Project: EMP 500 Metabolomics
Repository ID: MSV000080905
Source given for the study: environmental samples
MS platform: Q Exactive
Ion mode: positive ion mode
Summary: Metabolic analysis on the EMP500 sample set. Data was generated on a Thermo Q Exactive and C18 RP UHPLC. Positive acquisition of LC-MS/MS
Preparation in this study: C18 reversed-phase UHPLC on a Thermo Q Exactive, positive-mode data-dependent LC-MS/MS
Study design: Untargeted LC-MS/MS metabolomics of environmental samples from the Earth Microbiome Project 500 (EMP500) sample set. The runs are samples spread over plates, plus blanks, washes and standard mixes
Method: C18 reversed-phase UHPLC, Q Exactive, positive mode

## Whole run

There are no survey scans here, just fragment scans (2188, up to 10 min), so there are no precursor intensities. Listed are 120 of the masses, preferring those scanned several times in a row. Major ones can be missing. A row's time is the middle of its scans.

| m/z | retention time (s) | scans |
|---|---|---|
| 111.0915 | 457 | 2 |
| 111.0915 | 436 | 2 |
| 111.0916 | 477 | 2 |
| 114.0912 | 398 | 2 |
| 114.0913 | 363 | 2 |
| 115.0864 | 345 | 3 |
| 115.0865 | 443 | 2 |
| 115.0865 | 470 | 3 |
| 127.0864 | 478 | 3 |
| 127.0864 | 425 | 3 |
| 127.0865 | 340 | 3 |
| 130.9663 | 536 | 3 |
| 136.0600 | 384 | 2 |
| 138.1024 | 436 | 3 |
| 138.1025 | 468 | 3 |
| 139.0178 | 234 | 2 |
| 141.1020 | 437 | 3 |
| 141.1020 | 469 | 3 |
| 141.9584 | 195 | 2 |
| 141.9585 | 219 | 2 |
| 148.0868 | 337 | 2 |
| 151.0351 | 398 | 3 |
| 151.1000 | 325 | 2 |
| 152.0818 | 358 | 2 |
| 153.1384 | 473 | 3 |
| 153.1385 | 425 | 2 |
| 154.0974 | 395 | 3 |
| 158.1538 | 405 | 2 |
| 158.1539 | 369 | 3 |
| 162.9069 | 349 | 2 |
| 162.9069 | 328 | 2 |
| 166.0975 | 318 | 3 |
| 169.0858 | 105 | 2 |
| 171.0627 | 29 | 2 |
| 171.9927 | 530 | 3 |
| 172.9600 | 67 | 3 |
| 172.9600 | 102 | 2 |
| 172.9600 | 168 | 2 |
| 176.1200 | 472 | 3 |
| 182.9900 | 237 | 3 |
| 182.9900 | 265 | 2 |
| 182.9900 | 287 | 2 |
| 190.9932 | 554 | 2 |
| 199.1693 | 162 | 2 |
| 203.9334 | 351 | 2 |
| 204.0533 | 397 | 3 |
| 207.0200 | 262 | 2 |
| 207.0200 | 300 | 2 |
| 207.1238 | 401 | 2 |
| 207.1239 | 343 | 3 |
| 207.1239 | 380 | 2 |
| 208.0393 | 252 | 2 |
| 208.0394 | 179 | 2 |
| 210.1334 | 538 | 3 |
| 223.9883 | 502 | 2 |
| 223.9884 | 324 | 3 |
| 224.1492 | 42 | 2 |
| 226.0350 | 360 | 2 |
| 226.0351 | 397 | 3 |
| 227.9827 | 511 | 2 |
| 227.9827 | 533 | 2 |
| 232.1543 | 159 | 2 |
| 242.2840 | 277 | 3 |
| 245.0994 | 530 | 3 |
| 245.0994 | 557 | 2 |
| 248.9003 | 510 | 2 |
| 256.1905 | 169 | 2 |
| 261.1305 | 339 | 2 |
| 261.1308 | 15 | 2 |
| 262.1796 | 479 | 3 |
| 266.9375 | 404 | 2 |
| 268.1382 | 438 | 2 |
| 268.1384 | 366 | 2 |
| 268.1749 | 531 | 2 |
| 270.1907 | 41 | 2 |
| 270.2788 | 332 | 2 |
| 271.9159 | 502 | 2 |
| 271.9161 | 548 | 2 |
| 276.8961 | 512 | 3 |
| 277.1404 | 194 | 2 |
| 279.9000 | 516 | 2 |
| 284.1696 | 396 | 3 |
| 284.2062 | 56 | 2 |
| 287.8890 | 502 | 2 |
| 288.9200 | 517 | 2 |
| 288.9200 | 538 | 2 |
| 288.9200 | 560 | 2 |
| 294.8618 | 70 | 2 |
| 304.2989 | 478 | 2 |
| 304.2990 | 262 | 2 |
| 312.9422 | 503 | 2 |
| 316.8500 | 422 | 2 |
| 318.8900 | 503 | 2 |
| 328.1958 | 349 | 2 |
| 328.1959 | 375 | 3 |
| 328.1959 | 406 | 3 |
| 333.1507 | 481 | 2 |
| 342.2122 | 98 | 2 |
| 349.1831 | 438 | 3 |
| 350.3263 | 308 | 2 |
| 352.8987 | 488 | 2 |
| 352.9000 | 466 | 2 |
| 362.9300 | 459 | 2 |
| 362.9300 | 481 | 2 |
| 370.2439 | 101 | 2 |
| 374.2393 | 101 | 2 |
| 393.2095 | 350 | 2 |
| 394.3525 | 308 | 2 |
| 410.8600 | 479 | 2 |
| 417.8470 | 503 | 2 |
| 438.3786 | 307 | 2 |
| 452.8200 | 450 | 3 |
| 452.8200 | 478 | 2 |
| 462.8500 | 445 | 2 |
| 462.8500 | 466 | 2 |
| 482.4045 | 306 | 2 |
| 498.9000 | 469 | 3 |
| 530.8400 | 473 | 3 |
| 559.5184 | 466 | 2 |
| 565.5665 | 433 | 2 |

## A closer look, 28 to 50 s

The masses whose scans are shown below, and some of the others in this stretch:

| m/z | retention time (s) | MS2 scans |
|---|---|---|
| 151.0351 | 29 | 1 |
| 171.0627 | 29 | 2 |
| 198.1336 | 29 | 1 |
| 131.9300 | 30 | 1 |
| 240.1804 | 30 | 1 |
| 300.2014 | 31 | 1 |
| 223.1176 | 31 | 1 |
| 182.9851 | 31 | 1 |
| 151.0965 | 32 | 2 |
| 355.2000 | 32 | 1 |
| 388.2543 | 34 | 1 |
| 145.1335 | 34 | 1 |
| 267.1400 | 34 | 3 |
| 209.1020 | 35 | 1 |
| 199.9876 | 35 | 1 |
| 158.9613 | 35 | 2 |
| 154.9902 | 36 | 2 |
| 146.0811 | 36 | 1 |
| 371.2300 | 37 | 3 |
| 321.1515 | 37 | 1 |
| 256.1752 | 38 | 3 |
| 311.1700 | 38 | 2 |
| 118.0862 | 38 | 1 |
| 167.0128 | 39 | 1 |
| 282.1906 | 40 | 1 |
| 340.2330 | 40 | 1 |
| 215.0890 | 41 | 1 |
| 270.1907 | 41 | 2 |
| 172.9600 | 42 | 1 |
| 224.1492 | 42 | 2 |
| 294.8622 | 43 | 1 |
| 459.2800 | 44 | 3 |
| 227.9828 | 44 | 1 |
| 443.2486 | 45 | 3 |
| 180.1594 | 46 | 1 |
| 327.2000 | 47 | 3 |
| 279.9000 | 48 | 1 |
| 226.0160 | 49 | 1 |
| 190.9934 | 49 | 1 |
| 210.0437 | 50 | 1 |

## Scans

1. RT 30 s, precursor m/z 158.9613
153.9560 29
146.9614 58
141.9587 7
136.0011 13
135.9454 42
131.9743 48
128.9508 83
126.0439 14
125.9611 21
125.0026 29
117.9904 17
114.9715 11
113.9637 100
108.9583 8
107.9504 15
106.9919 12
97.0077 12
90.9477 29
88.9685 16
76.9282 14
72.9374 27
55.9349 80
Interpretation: Likely salt cluster ion. (p = 0.80)

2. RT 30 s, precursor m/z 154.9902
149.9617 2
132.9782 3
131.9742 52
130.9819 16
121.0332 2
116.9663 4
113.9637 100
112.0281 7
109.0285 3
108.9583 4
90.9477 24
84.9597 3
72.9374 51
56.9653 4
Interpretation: Likely inorganic or metal-containing ion. (p = 0.80)

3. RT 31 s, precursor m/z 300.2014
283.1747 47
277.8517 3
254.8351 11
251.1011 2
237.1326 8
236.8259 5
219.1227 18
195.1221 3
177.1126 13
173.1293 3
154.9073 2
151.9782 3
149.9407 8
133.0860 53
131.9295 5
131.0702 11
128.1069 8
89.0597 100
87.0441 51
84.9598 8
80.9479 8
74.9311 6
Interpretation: Likely Hexaethylene glycol, OCCOCCOCCOCCOCCOCCO (C12H26O7, [M+NH4]+). (p = 0.79).
Structure candidates for C12H26O7 [M+NH4]+, most likely first:
  Hexaethylene glycol, OCCOCCOCCOCCOCCOCCO 0.79
  none of these 0.21
Peaks:
  87.0441 = C4H7O2+
  89.0597 = C4H9O2+
  131.0702 = C6H11O3+
  219.1227 = C10H19O5+
  237.1326 = C10H21O6+
  283.1747 = C12H27O7+ (loss of NH3)

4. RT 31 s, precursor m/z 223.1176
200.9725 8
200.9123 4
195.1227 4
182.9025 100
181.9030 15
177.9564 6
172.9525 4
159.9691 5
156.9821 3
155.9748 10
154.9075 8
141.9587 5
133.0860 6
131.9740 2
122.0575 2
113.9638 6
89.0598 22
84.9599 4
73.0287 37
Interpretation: Composition C9H19O6+; not identified further. Some main peaks are unassigned, so the spectrum may be mixed.

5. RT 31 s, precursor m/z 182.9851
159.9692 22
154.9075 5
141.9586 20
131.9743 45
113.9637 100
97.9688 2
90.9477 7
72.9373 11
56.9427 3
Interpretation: Likely inorganic or metal-containing ion. (p = 0.80)

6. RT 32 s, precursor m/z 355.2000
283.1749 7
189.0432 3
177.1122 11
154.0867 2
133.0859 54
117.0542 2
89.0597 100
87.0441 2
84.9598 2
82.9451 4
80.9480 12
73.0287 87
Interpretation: By mass alone: 89.0597 C4H9O2+, 73.0287 C3H5O2+. Often a marker: 89.0597 (polyethylene glycol unit); isomers are possible. Formula: undetermined. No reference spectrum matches.

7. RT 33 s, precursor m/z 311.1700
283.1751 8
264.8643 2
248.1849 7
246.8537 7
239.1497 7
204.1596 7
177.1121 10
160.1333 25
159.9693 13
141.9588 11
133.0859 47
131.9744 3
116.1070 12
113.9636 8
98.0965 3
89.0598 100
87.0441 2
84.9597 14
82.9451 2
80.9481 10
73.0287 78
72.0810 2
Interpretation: C13H27O8+; most likely C13H26O8 as [M+H]+. No structure assigned. This scan alone may not settle the call. (p = 0.89).
Structure candidates for C13H26O8 [M+H]+, most likely first:
  O=COCCOCCOCCOCCOCCOCCO 0.43
  O=C(O)CCOCCOCCOCCOCCOCCO 0.04
  none of these 0.53
Peaks:
  73.0287 = C3H5O2+
  89.0598 = C4H9O2+
  177.1121 = C8H17O4+
  239.1497 = C10H23O6+ (loss of C3H4O2)
  283.1751 = C12H27O7+ (loss of CO)

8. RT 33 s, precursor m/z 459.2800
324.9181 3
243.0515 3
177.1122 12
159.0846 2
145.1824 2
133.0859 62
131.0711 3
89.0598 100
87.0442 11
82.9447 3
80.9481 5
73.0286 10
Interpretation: Tentatively decaethylene glycol, OCCOCCOCCOCCOCCOCCOCCOCCOCCOCCO (C20H42O11, [M+H]+). (p = 0.66). Likely class: Organooxygen compounds.
Structure candidates for C20H42O11 [M+H]+, most likely first:
  decaethylene glycol, OCCOCCOCCOCCOCCOCCOCCOCCOCCOCCO 0.66
  none of these 0.34
Peaks:
  73.0286 = C3H5O2+
  87.0442 = C4H7O2+
  89.0598 = C4H9O2+
  177.1122 = C8H17O4+

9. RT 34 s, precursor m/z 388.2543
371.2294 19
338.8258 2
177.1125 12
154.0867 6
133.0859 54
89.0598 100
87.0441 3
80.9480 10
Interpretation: Likely Octaethylene glycol, OCCOCCOCCOCCOCCOCCOCCOCCO (C16H34O9, [M+NH4]+). (p = 0.88). Likely class: Organooxygen compounds.
Structure candidates for C16H34O9 [M+NH4]+, most likely first:
  Octaethylene glycol, OCCOCCOCCOCCOCCOCCOCCOCCO 0.88
  none of these 0.12
Peaks:
  89.0598 = C4H9O2+
  154.0867 = C8H12NO2+
  177.1125 = C8H17O4+
  371.2294 = C16H35O9+ (loss of NH3)

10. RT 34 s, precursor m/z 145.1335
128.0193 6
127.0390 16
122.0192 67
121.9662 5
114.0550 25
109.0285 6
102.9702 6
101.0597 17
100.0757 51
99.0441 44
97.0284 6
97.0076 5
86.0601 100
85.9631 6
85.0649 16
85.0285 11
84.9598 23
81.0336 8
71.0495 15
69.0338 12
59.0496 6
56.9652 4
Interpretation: C7H17N2O+; most likely C7H16N2O as [M+H]+. No structure assigned.

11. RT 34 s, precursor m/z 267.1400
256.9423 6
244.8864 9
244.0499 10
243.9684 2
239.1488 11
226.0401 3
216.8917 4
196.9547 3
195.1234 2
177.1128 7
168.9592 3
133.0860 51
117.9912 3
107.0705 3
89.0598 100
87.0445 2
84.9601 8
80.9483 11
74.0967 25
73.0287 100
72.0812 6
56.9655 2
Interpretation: By mass alone: 89.0598 C4H9O2+, 73.0287 C3H5O2+. Often a marker: 89.0598 (polyethylene glycol unit); isomers are possible. Formula: undetermined. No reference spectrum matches.

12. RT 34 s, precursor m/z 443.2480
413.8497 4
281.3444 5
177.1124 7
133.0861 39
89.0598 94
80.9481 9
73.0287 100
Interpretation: C19H39O11+; most likely C19H38O11 as [M+H]+. No structure assigned. (p = 0.76).
Structure candidates for C19H38O11 [M+H]+, most likely first:
  O=COCCOCCOCCOCCOCCOCCOCCOCCOCCO (in silico) 0.17
  O=C(O)CCOCCOCCOCCOCCOCCOCCOCCOCCO 0.05
  none of these 0.78
Peaks:
  73.0287 = C3H5O2+
  89.0598 = C4H9O2+
  177.1124 = C8H17O4+

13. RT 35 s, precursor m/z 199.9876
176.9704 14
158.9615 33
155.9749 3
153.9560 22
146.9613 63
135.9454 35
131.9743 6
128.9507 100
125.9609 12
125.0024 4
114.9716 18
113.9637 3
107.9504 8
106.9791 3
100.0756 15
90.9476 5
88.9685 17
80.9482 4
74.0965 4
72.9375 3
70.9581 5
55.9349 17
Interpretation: Likely inorganic or metal-containing ion. (p = 0.80)

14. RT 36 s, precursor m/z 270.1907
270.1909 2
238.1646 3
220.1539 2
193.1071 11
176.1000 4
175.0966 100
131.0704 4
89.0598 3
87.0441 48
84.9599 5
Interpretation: Ion formula probably C11H28NO6+. (p = 0.50).
Peaks:
  87.0441 = C4H7O2+
  131.0704 = C6H11O3+
  175.0966 = C8H15O4+
  193.1071 = C8H17O5+
  270.1909 = C11H28NO6+ precursor

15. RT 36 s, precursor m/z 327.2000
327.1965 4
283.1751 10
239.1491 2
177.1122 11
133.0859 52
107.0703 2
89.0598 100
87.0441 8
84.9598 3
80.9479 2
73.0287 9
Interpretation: Likely heptaethylene glycol, OCCOCCOCCOCCOCCOCCOCCO (C14H30O8, [M+H]+). (p = 0.74). Likely class: Organooxygen compounds.
Structure candidates for C14H30O8 [M+H]+, most likely first:
  heptaethylene glycol, OCCOCCOCCOCCOCCOCCOCCO 0.74
  none of these 0.26
Peaks:
  73.0287 = C3H5O2+
  87.0441 = C4H7O2+
  89.0598 = C4H9O2+
  177.1122 = C8H17O4+
  283.1751 = C12H27O7+ (loss of C2H4O)

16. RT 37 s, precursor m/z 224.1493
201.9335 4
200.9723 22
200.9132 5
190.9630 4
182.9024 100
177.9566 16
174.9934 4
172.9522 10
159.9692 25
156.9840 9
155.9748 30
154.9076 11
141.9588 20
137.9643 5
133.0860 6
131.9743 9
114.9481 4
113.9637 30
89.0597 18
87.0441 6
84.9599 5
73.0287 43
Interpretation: C9H22NO5+; most likely C9H18O5 as [M+NH4]+. No structure assigned. Some main peaks are unassigned, so the spectrum may be mixed.

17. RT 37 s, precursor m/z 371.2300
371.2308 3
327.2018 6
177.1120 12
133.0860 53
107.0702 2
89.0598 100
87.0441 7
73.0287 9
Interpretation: Likely Octaethylene glycol, OCCOCCOCCOCCOCCOCCOCCOCCO or a close isomer (C16H34O9, [M+H]+). (p = 0.77).
Structure candidates for C16H34O9 [M+H]+, most likely first:
  Octaethylene glycol, OCCOCCOCCOCCOCCOCCOCCOCCO 0.46
  none of these 0.54
Peaks:
  73.0287 = C3H5O2+
  87.0441 = C4H7O2+
  89.0598 = C4H9O2+
  177.1120 = C8H17O4+
  327.2018 = C14H31O8+ (loss of C2H4O)
  371.2308 = C16H35O9+ precursor

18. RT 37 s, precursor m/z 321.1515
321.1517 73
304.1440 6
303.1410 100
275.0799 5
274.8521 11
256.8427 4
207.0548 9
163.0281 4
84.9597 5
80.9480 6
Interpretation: Neutral losses: H2O to 303.1410. Formula: undetermined. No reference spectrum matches.

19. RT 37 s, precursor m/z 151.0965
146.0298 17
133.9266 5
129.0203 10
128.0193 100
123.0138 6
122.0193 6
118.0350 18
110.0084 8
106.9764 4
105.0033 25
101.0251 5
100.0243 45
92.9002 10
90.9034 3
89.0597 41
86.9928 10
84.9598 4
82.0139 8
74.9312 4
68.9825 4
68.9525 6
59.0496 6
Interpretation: C6H15O4+; most likely C6H14O4 as [M+H]+. No structure assigned. Some main peaks are unassigned, so the spectrum may be mixed.

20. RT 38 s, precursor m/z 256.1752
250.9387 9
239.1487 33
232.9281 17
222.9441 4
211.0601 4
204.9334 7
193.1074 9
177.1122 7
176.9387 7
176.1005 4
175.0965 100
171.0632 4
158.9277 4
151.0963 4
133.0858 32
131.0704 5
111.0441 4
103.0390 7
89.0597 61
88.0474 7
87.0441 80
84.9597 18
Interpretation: Likely pentaethylene glycol, OCCOCCOCCOCCOCCO or a close isomer (C10H22O6, [M+NH4]+). (p = 0.71). Likely class: Organooxygen compounds.
Peaks:
  87.0441 = C4H7O2+
  89.0597 = C4H9O2+
  103.0390 = C4H7O3+
  111.0441 = C6H7O2+
  131.0704 = C6H11O3+
  175.0965 = C8H15O4+
  177.1122 = C8H17O4+
  193.1074 = C8H17O5+
  239.1487 = C10H23O6+ (loss of NH3)

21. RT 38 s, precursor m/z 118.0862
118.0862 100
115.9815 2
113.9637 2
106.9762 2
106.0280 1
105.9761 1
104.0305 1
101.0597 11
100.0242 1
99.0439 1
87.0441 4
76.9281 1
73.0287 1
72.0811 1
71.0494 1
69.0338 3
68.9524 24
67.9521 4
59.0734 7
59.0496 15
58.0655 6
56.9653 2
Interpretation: Composition C5H12NO2+; not identified further. (p = 1.00).
Peaks:
  59.0496 = C3H7O+ (loss of C2H5NO)
  69.0338 = C4H5O+
  71.0494 = C4H7O+ (loss of CH5NO)
  73.0287 = C3H5O2+ (loss of C2H7N)
  87.0441 = C4H7O2+ (loss of CH5N)
  101.0597 = C5H9O2+ (loss of NH3)
  118.0862 = C5H12NO2+ precursor

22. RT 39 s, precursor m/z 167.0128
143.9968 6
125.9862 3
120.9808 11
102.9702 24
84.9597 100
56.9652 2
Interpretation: Likely inorganic or metal-containing ion. (p = 0.80)

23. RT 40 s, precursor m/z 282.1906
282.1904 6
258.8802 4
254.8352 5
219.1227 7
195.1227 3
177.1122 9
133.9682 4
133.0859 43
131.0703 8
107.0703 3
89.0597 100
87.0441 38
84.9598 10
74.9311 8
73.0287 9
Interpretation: Ion formula probably C12H28NO6+. (p = 0.88).
Structure candidates, most likely first:
  18-Crown-6, C1COCCOCCOCCOCCOCCO1 as [M+NH4]+ 0.14
  NCCOCCOCCOCCOCCOCCO as [M+H]+ 0.04
  none of these 0.82
Peaks:
  73.0287 = C3H5O2+
  87.0441 = C4H7O2+
  89.0597 = C4H9O2+
  131.0703 = C6H11O3+
  177.1122 = C8H17O4+
  219.1227 = C10H19O5+
  282.1904 = C12H28NO6+ precursor

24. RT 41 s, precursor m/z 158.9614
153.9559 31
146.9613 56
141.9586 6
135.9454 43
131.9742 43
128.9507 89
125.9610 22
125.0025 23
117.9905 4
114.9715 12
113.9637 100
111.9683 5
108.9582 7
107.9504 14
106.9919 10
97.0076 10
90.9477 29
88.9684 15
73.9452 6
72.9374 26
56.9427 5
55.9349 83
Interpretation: Likely salt cluster ion. (p = 0.80)

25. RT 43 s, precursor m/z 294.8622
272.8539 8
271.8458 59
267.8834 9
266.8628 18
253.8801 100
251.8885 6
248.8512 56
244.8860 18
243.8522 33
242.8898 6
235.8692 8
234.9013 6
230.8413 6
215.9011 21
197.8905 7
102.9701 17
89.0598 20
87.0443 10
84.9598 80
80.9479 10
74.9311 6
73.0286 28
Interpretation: Likely inorganic or metal-containing ion. (p = 0.80)

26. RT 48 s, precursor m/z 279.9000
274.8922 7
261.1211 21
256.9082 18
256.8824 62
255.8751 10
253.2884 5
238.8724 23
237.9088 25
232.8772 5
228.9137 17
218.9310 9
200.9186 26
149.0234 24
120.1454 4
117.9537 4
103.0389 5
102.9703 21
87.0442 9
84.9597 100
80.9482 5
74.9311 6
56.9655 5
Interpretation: Likely inorganic or metal-containing ion. (p = 0.80)

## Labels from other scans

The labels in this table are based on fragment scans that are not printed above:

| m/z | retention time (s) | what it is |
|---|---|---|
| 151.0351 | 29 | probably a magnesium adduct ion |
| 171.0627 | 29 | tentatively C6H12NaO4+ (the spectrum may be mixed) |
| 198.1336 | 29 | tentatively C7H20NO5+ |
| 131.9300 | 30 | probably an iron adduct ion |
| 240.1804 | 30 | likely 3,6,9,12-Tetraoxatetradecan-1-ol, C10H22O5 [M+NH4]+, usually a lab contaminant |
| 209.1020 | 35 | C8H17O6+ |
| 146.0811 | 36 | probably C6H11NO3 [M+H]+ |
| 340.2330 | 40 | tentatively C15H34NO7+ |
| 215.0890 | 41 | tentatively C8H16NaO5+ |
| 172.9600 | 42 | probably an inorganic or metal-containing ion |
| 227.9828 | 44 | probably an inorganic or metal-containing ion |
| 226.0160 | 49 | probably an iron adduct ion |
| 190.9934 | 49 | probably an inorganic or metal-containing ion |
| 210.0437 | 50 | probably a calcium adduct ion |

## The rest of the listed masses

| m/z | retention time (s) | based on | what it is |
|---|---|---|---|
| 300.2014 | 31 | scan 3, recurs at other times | likely Hexaethylene glycol, C12H26O7 [M+NH4]+, usually a lab contaminant (perhaps background, or a peak's tail) |
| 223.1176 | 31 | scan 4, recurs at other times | probably C9H19O6+ (the spectrum may be mixed) (perhaps background, or a peak's tail) |
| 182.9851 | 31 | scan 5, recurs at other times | probably an inorganic or metal-containing ion (perhaps background, or a peak's tail) |
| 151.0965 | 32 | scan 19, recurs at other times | probably C6H14O4 [M+H]+ (the spectrum may be mixed) (perhaps background, or a peak's tail) |
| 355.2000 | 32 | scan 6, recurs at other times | not assigned (perhaps background, or a peak's tail) |
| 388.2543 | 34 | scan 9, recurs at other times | likely Octaethylene glycol, C16H34O9 [M+NH4]+, usually a lab contaminant (perhaps background, or a peak's tail) |
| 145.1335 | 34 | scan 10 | probably C7H16N2O [M+H]+ |
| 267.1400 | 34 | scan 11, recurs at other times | not assigned (perhaps background, or a peak's tail) |
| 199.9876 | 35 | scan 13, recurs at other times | probably an inorganic or metal-containing ion (perhaps background, or a peak's tail) |
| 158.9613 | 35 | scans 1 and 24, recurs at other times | probably a salt cluster ion (perhaps background, or a peak's tail) |
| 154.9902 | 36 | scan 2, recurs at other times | probably an inorganic or metal-containing ion (perhaps background, or a peak's tail) |
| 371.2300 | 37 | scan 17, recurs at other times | likely Octaethylene glycol or an isomer, C16H34O9 [M+H]+, usually a lab contaminant (perhaps background, or a peak's tail) |
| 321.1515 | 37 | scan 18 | not assigned |
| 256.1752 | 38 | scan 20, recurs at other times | likely pentaethylene glycol or an isomer, C10H22O6 [M+NH4]+, usually a lab contaminant (perhaps background, or a peak's tail) |
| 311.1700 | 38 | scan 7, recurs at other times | probably C13H26O8 [M+H]+ (perhaps background, or a peak's tail) |
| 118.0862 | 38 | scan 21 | C5H12NO2+ |
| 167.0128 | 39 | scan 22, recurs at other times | probably an inorganic or metal-containing ion (perhaps background, or a peak's tail) |
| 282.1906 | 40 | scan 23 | tentatively C12H28NO6+ |
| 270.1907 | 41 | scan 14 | tentatively C11H28NO6+ |
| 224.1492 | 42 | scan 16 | probably C9H18O5 [M+NH4]+ (the spectrum may be mixed) |
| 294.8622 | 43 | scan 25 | probably an inorganic or metal-containing ion |
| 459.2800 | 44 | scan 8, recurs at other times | tentatively decaethylene glycol, C20H42O11 [M+H]+, usually a lab contaminant (perhaps background, or a peak's tail) |
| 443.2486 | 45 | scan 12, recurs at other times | probably C19H38O11 [M+H]+ (perhaps background, or a peak's tail) |
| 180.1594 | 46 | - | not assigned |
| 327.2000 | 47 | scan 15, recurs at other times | likely heptaethylene glycol, C14H30O8 [M+H]+, usually a lab contaminant (perhaps background, or a peak's tail) |
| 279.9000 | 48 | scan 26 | probably an inorganic or metal-containing ion |